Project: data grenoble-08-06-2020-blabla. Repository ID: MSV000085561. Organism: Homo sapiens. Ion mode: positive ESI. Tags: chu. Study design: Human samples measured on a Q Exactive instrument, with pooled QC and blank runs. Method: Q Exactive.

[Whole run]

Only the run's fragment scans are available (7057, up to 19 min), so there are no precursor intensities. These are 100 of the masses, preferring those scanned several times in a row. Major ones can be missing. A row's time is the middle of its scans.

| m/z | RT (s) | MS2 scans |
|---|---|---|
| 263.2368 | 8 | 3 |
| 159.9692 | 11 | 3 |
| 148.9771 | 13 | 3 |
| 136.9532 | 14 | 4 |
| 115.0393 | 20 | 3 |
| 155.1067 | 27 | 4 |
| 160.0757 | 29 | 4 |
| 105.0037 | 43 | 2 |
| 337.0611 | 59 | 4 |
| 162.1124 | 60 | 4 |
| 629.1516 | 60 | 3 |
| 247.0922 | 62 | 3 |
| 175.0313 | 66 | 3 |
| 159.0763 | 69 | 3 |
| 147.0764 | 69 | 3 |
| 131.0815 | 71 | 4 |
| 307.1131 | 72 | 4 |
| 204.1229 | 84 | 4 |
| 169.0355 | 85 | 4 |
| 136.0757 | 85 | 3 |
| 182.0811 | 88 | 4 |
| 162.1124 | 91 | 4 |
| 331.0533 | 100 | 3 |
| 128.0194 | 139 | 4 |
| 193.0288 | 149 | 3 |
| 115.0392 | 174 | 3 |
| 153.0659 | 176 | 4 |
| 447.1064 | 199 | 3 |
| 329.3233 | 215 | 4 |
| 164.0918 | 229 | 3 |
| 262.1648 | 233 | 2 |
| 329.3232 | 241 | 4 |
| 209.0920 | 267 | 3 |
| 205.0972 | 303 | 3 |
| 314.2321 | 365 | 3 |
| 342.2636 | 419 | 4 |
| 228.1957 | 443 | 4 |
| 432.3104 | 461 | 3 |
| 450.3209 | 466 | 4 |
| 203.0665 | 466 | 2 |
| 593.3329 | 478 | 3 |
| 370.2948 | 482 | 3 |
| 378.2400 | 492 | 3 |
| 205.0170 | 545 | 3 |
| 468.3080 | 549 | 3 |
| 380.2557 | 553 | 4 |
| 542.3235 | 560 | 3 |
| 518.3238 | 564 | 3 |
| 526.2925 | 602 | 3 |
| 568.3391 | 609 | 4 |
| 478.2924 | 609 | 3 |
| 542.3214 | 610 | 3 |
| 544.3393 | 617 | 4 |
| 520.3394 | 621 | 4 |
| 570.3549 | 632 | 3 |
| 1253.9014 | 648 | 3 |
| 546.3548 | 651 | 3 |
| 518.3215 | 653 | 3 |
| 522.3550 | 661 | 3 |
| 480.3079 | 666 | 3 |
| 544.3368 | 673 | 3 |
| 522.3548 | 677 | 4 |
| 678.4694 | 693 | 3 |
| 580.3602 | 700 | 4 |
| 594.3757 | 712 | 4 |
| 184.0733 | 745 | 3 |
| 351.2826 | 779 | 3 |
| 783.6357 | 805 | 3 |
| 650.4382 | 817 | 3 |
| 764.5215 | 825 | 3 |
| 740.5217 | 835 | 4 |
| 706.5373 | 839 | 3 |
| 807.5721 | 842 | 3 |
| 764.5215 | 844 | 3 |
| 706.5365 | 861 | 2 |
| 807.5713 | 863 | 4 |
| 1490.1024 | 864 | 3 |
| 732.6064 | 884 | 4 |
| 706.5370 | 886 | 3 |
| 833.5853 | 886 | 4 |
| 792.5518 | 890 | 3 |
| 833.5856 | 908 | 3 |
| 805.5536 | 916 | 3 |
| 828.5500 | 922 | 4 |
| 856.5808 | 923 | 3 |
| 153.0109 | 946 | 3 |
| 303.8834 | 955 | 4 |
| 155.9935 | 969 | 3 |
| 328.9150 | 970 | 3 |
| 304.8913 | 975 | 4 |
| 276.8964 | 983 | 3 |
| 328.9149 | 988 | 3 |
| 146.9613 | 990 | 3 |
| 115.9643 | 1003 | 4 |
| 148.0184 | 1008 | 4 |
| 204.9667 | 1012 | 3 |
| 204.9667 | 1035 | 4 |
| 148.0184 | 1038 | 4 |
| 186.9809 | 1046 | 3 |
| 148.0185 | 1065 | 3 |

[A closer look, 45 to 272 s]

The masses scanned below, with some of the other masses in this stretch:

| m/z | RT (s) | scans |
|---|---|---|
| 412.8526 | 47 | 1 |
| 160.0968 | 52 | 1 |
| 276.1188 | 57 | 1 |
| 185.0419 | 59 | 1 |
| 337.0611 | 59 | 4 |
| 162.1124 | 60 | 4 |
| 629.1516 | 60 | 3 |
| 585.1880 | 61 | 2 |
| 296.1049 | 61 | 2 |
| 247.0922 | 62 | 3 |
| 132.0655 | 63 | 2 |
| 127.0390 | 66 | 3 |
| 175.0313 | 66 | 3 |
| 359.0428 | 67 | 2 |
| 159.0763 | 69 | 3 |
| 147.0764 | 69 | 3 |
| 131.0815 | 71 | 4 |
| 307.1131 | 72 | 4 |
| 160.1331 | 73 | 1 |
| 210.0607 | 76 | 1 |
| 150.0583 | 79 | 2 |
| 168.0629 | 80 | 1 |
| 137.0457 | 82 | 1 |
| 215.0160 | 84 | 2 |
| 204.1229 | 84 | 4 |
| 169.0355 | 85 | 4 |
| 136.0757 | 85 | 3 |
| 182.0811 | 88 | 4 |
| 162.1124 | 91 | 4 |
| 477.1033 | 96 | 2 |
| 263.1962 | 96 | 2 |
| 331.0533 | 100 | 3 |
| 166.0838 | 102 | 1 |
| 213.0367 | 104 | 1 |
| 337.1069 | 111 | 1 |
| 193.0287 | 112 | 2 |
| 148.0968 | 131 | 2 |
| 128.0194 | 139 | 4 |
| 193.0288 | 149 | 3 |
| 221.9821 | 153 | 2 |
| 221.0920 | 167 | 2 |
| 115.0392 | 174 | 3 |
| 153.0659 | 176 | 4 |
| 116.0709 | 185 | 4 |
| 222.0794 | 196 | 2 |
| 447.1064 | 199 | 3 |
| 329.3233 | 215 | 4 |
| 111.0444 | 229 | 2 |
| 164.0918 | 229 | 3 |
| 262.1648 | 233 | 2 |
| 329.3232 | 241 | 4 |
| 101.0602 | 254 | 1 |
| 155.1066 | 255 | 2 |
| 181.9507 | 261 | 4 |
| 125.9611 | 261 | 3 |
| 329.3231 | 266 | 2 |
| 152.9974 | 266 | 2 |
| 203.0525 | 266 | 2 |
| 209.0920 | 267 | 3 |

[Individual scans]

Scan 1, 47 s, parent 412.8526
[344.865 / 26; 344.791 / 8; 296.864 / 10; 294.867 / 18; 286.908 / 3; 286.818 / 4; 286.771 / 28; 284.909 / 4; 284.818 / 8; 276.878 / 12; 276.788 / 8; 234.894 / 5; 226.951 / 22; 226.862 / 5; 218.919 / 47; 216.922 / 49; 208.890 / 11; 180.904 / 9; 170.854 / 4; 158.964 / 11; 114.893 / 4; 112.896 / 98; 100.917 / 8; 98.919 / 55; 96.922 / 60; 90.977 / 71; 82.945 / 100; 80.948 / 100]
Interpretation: Likely inorganic or metal-containing ion.

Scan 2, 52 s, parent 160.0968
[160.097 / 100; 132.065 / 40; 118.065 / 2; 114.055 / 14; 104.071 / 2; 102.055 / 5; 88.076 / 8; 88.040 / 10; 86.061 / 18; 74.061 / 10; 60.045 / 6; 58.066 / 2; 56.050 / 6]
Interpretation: Composition C7H14NO3+; not identified further.
Peaks:
160.097: precursor
132.065: C5H10NO3+ (C2H4 lost)
114.055: C5H8NO2+ (C2H6O lost)
104.071: C4H10NO2+ (C3H4O lost)
102.055: C4H8NO2+ (C3H6O lost)
88.076: C4H10NO+ (C3H4O2 lost)
88.040: C3H6NO2+ (C4H8O lost)
86.061: C4H8NO+ (C3H6O2 lost)
74.061: C3H8NO+ (C4H6O2 lost)
60.045: C2H6NO+
58.066: C3H8N+
56.050: C3H6N+

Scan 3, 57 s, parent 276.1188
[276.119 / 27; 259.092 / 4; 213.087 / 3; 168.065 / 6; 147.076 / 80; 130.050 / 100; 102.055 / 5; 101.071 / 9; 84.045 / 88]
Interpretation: Composition C10H18N3O6+; not identified further. Likely class: Carboxylic acids and derivatives.
Peaks:
276.119: precursor
168.065: C8H10NO3+
147.076: C5H11N2O3+
130.050: C5H8NO3+
102.055: C4H8NO2+
101.071: C4H9N2O+
84.045: C4H6NO+

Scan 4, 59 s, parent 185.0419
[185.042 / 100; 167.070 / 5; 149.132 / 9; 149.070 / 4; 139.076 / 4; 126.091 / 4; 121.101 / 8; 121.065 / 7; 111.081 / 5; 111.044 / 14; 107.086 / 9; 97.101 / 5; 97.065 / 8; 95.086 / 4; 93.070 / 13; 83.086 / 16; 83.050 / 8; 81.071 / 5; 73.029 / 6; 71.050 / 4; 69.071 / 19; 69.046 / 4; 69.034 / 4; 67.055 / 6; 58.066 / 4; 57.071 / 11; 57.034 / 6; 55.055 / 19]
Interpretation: Composition C6H10NaO5+; not identified further.
Ranked candidates for C6H10O5 [M+Na]+:
12% Meglutol, CC(O)(CC(=O)O)CC(=O)O
88% not listed
Peaks:
185.042: precursor
111.044: C6H7O2+
83.050: C5H7O+
73.029: C3H5O2+
71.050: C4H7O+
69.034: C4H5O+
67.055: C5H7+
57.071: C4H9+
57.034: C3H5O+
55.055: C4H7+

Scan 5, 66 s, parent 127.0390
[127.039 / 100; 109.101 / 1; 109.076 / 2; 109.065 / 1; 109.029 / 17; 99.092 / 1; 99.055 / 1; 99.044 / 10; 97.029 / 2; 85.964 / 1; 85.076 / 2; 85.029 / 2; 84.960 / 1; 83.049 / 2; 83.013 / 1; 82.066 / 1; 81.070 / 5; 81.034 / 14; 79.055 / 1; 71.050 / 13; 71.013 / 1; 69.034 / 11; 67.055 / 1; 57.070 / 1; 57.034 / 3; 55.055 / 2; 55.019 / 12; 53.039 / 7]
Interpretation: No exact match. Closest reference: Monomethyl glutaric acid, COC(=O)CCCC(=O)O ([M+H-H2O]+ 129.0546), shifted by -2.0157 (-H2). (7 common, 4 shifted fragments) Ion formula C6H7O3+. The link is tentative.
Peaks:
127.039: precursor
109.029: C6H5O2+ (H2O lost)
99.044: C5H7O2+ (CO lost)
97.029: C5H5O2+ (CH2O lost)
85.029: C4H5O2+ (C2H2O lost)
83.049: C5H7O+ (CO2 lost)
83.013: C4H3O2+ (C2H4O lost)
81.034: C5H5O+ (CH2O2 lost)
71.050: C4H7O+ (C2O2 lost)
71.013: C3H3O2+ (C3H4O lost)
69.034: C4H5O+ (C2H2O2 lost)
57.034: C3H5O+ (C3H2O2 lost)
55.055: C4H7+ (C2O3 lost)
55.019: C3H3O+ (C3H4O2 lost)
53.039: C4H5+ (C2H2O3 lost)

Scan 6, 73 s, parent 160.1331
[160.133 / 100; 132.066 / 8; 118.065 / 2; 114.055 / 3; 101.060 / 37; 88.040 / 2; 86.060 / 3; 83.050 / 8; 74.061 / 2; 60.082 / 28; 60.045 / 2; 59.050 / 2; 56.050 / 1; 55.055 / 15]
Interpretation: Composition C8H18NO2+; not identified further.
Peaks:
160.133: precursor
101.060: C5H9O2+ (C3H9N lost)
88.040: C3H6NO2+ (C5H12 lost)
86.060: C4H8NO+ (C4H10O lost)
83.050: C5H7O+
74.061: C3H8NO+ (C5H10O lost)
60.082: C3H10N+
60.045: C2H6NO+
59.050: C3H7O+
55.055: C4H7+

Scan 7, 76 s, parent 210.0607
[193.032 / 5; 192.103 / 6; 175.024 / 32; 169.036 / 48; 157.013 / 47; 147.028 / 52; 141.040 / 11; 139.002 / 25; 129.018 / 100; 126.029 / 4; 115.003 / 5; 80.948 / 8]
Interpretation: Composition C6H12NO7+; not identified further. Likely class: Carboxylic acids and derivatives.
Peaks:
175.024: C6H7O6+ (H2O + NH3 lost)
169.036: C4H9O7+ (C2H3N lost)
157.013: C6H5O5+ (2 H2O + NH3 lost)
147.028: C5H7O5+ (CH5NO2 lost)
141.040: C3H9O6+ (C3H3NO lost)
129.018: C5H5O4+
115.003: C4H3O4+

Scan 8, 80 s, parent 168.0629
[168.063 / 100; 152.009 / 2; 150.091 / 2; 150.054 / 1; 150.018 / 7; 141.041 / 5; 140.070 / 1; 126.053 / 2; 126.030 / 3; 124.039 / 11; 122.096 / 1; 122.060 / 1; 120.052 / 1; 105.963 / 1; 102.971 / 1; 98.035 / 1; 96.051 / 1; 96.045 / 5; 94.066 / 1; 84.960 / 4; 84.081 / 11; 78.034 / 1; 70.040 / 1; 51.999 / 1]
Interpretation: Composition C6H11NNaO3+; not identified further. This ion alone may not settle the call.

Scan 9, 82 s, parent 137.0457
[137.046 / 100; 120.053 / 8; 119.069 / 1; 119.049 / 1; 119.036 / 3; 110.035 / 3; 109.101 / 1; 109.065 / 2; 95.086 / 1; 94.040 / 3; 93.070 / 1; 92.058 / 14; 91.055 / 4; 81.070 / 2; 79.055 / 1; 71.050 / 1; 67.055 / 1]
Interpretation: C5H5N4O+; most likely C5H4N4O as [M+H]+. No structure assigned.

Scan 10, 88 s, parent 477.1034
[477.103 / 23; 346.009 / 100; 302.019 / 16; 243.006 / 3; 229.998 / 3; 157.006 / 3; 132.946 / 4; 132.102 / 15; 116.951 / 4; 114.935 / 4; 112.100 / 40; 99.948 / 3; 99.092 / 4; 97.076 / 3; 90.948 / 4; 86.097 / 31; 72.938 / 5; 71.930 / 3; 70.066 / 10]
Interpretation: Likely iron adduct ion: FeC16H27N3O10+.

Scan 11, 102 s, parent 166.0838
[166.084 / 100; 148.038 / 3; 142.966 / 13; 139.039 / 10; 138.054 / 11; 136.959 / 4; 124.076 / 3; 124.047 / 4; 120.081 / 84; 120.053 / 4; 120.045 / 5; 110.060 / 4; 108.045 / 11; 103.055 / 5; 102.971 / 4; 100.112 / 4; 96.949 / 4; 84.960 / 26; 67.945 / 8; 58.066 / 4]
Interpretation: Composition C7H13NNaO2+; not identified further. This ion alone may not settle the call.

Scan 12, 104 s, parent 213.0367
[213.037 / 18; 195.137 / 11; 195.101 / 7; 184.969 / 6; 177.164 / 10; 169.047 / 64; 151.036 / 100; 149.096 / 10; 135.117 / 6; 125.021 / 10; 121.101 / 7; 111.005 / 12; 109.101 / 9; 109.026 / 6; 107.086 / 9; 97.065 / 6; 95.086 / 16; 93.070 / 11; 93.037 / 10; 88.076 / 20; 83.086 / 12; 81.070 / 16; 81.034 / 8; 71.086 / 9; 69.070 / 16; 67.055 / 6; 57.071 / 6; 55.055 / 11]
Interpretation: C7H10NaO6+; most likely C7H10O6 as [M+Na]+. No structure assigned.
Ranked candidates for C7H10O6 [M+Na]+:
11% O=C(O)CC(=O)CC(O)CC(=O)O (in silico)
3% CC(=O)C(C(=O)O)C(O)CC(=O)O (in silico)
3% 5-hydroxy-6-methoxy-3,6-dioxohexanoic acid, COC(=O)C(O)CC(=O)CC(=O)O
83% not listed
Peaks:
213.037: precursor
169.047: C6H10NaO4+ (CO2 lost)
151.036: C6H8NaO3+ (CH2O3 lost)
125.021: C4H6NaO3+ (C3H4O3 lost)
111.005: C3H4NaO3+
109.026: C4H6NaO2+
81.034: C5H5O+
67.055: C5H7+
57.071: C4H9+
55.055: C4H7+

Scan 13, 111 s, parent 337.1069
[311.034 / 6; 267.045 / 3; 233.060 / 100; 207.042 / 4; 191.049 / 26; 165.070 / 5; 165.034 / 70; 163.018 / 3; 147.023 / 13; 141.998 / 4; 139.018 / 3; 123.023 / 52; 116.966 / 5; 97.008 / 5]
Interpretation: Formula only (level 4): ion C20H17O5+; adduct uncertain.
Peaks:
233.060: C16H9O2+
165.070: C13H9+

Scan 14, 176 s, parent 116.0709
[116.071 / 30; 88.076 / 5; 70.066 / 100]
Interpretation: C5H10NO2+; most likely C5H9NO2 as [M+H]+. No structure assigned. Likely class: Carboxylic acids and derivatives.
Ranked candidates for C5H9NO2 [M+H]+:
44% Proline, O=C(O)C1CCCN1
56% not listed
Peaks:
116.071: precursor
88.076: C4H10NO+ (CO lost)
70.066: C4H8N+ (CH2O2 lost)

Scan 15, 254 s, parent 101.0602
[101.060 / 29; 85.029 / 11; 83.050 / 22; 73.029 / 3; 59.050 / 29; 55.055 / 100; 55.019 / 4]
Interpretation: C5H9O2+; most likely C5H8O2 as [M+H]+. No structure assigned. Likely class: Lactones.
Ranked candidates for C5H8O2 [M+H]+:
48% 5-valerolactone, O=C1CCCCO1
9% pent-2-enoic acid, CCC=CC(=O)O
5% 4-ethyloxetan-2-one, CCC1CC(=O)O1
38% not listed
Peaks:
101.060: precursor
85.029: C4H5O2+ (CH4 lost)
83.050: C5H7O+ (H2O lost)
59.050: C3H7O+ (C2H2O lost)
55.055: C4H7+ (CH2O2 lost)
55.019: C3H3O+ (C2H6O lost)

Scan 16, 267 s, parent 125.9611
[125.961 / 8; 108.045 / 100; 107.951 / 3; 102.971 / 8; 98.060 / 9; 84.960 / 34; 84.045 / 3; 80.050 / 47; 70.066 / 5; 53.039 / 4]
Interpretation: No annotation.

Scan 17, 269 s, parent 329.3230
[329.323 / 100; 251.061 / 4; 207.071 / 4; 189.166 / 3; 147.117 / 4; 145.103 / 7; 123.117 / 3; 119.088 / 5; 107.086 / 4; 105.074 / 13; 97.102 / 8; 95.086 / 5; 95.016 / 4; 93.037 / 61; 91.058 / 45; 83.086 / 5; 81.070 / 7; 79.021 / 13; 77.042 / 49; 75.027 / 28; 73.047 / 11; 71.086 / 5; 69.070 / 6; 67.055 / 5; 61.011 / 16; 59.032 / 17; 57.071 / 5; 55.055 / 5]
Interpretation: Low-mass fragments fit 123.117 C9H15+, 107.086 C8H11+, 97.102 C7H13+, 95.086 C7H11+, 83.086 C6H11+, 81.070 C6H9+, 71.086 C5H11+, 69.070 C5H9+, 67.055 C5H7+, 55.055 C4H7+.

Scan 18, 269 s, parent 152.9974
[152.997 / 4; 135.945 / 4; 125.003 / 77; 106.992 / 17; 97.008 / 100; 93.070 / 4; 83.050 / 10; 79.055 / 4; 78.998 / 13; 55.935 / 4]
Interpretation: Likely metal adduct ion.

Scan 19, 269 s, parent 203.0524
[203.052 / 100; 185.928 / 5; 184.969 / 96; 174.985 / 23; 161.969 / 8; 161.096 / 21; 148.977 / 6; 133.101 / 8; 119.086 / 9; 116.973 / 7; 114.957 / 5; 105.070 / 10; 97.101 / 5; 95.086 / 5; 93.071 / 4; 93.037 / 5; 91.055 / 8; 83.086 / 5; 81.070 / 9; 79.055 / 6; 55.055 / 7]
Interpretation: Likely calcium adduct ion: CaC6H15N2OS+.

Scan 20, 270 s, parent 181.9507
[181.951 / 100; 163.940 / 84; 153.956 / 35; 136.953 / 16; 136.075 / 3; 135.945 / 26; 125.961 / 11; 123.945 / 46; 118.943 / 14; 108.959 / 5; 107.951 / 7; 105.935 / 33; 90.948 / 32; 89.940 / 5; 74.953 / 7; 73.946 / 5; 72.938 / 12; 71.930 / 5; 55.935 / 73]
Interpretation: Likely inorganic or metal-containing ion.

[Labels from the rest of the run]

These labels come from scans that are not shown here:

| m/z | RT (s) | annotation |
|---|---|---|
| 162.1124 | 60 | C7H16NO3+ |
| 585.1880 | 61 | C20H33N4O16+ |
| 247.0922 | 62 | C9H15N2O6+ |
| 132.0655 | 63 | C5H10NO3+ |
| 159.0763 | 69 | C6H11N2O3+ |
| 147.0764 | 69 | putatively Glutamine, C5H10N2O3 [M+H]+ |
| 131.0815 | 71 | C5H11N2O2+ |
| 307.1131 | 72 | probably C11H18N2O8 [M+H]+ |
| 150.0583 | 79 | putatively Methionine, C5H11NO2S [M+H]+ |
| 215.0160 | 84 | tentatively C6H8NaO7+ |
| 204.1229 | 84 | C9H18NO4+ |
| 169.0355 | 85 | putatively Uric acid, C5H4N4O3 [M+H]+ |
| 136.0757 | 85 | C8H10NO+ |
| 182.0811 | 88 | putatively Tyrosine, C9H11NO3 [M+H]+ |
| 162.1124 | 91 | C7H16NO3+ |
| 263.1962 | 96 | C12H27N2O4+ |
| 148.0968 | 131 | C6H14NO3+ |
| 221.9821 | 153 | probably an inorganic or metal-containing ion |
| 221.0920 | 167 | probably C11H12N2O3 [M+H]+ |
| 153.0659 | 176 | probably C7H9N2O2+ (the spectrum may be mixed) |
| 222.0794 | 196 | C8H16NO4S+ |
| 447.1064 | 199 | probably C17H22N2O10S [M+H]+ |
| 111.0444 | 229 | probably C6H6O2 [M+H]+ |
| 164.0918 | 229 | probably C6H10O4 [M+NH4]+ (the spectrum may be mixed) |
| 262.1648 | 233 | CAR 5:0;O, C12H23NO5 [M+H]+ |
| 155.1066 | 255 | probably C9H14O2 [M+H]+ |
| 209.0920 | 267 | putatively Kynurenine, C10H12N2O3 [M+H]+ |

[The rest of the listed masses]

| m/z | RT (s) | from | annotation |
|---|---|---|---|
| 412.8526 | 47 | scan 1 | probably an inorganic or metal-containing ion |
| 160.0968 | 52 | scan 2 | C7H14NO3+ |
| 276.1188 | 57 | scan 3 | C10H18N3O6+ |
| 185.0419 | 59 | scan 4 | C6H10NaO5+ |
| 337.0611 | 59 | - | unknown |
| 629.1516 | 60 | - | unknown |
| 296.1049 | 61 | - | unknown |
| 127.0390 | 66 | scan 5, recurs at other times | C6H7O3+ (perhaps background, or a peak's tail) |
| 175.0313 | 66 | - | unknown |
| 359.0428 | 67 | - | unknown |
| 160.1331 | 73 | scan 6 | C8H18NO2+ |
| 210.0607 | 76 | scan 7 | C6H12NO7+ |
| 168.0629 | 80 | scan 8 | probably C6H11NNaO3+ |
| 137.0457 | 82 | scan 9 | probably C5H4N4O [M+H]+ |
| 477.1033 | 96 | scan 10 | probably an iron adduct ion |
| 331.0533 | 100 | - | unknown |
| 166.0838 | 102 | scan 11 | probably C7H13NNaO2+ |
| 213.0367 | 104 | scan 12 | probably C7H10O6 [M+Na]+ |
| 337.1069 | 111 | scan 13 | C20H17O5+ |
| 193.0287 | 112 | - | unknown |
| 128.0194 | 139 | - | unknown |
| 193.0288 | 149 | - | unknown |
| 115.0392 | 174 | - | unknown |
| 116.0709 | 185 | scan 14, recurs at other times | probably C5H9NO2 [M+H]+ (perhaps background, or a peak's tail) |
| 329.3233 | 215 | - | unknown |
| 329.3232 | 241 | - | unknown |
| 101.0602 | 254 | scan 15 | probably C5H8O2 [M+H]+ |
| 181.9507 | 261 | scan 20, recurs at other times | probably an inorganic or metal-containing ion (perhaps background, or a peak's tail) |
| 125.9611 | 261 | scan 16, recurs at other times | unknown (perhaps background, or a peak's tail) |
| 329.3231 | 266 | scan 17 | unknown |
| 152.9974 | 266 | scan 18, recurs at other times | probably a metal adduct ion (perhaps background, or a peak's tail) |
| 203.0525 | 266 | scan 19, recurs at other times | probably a calcium adduct ion (perhaps background, or a peak's tail) |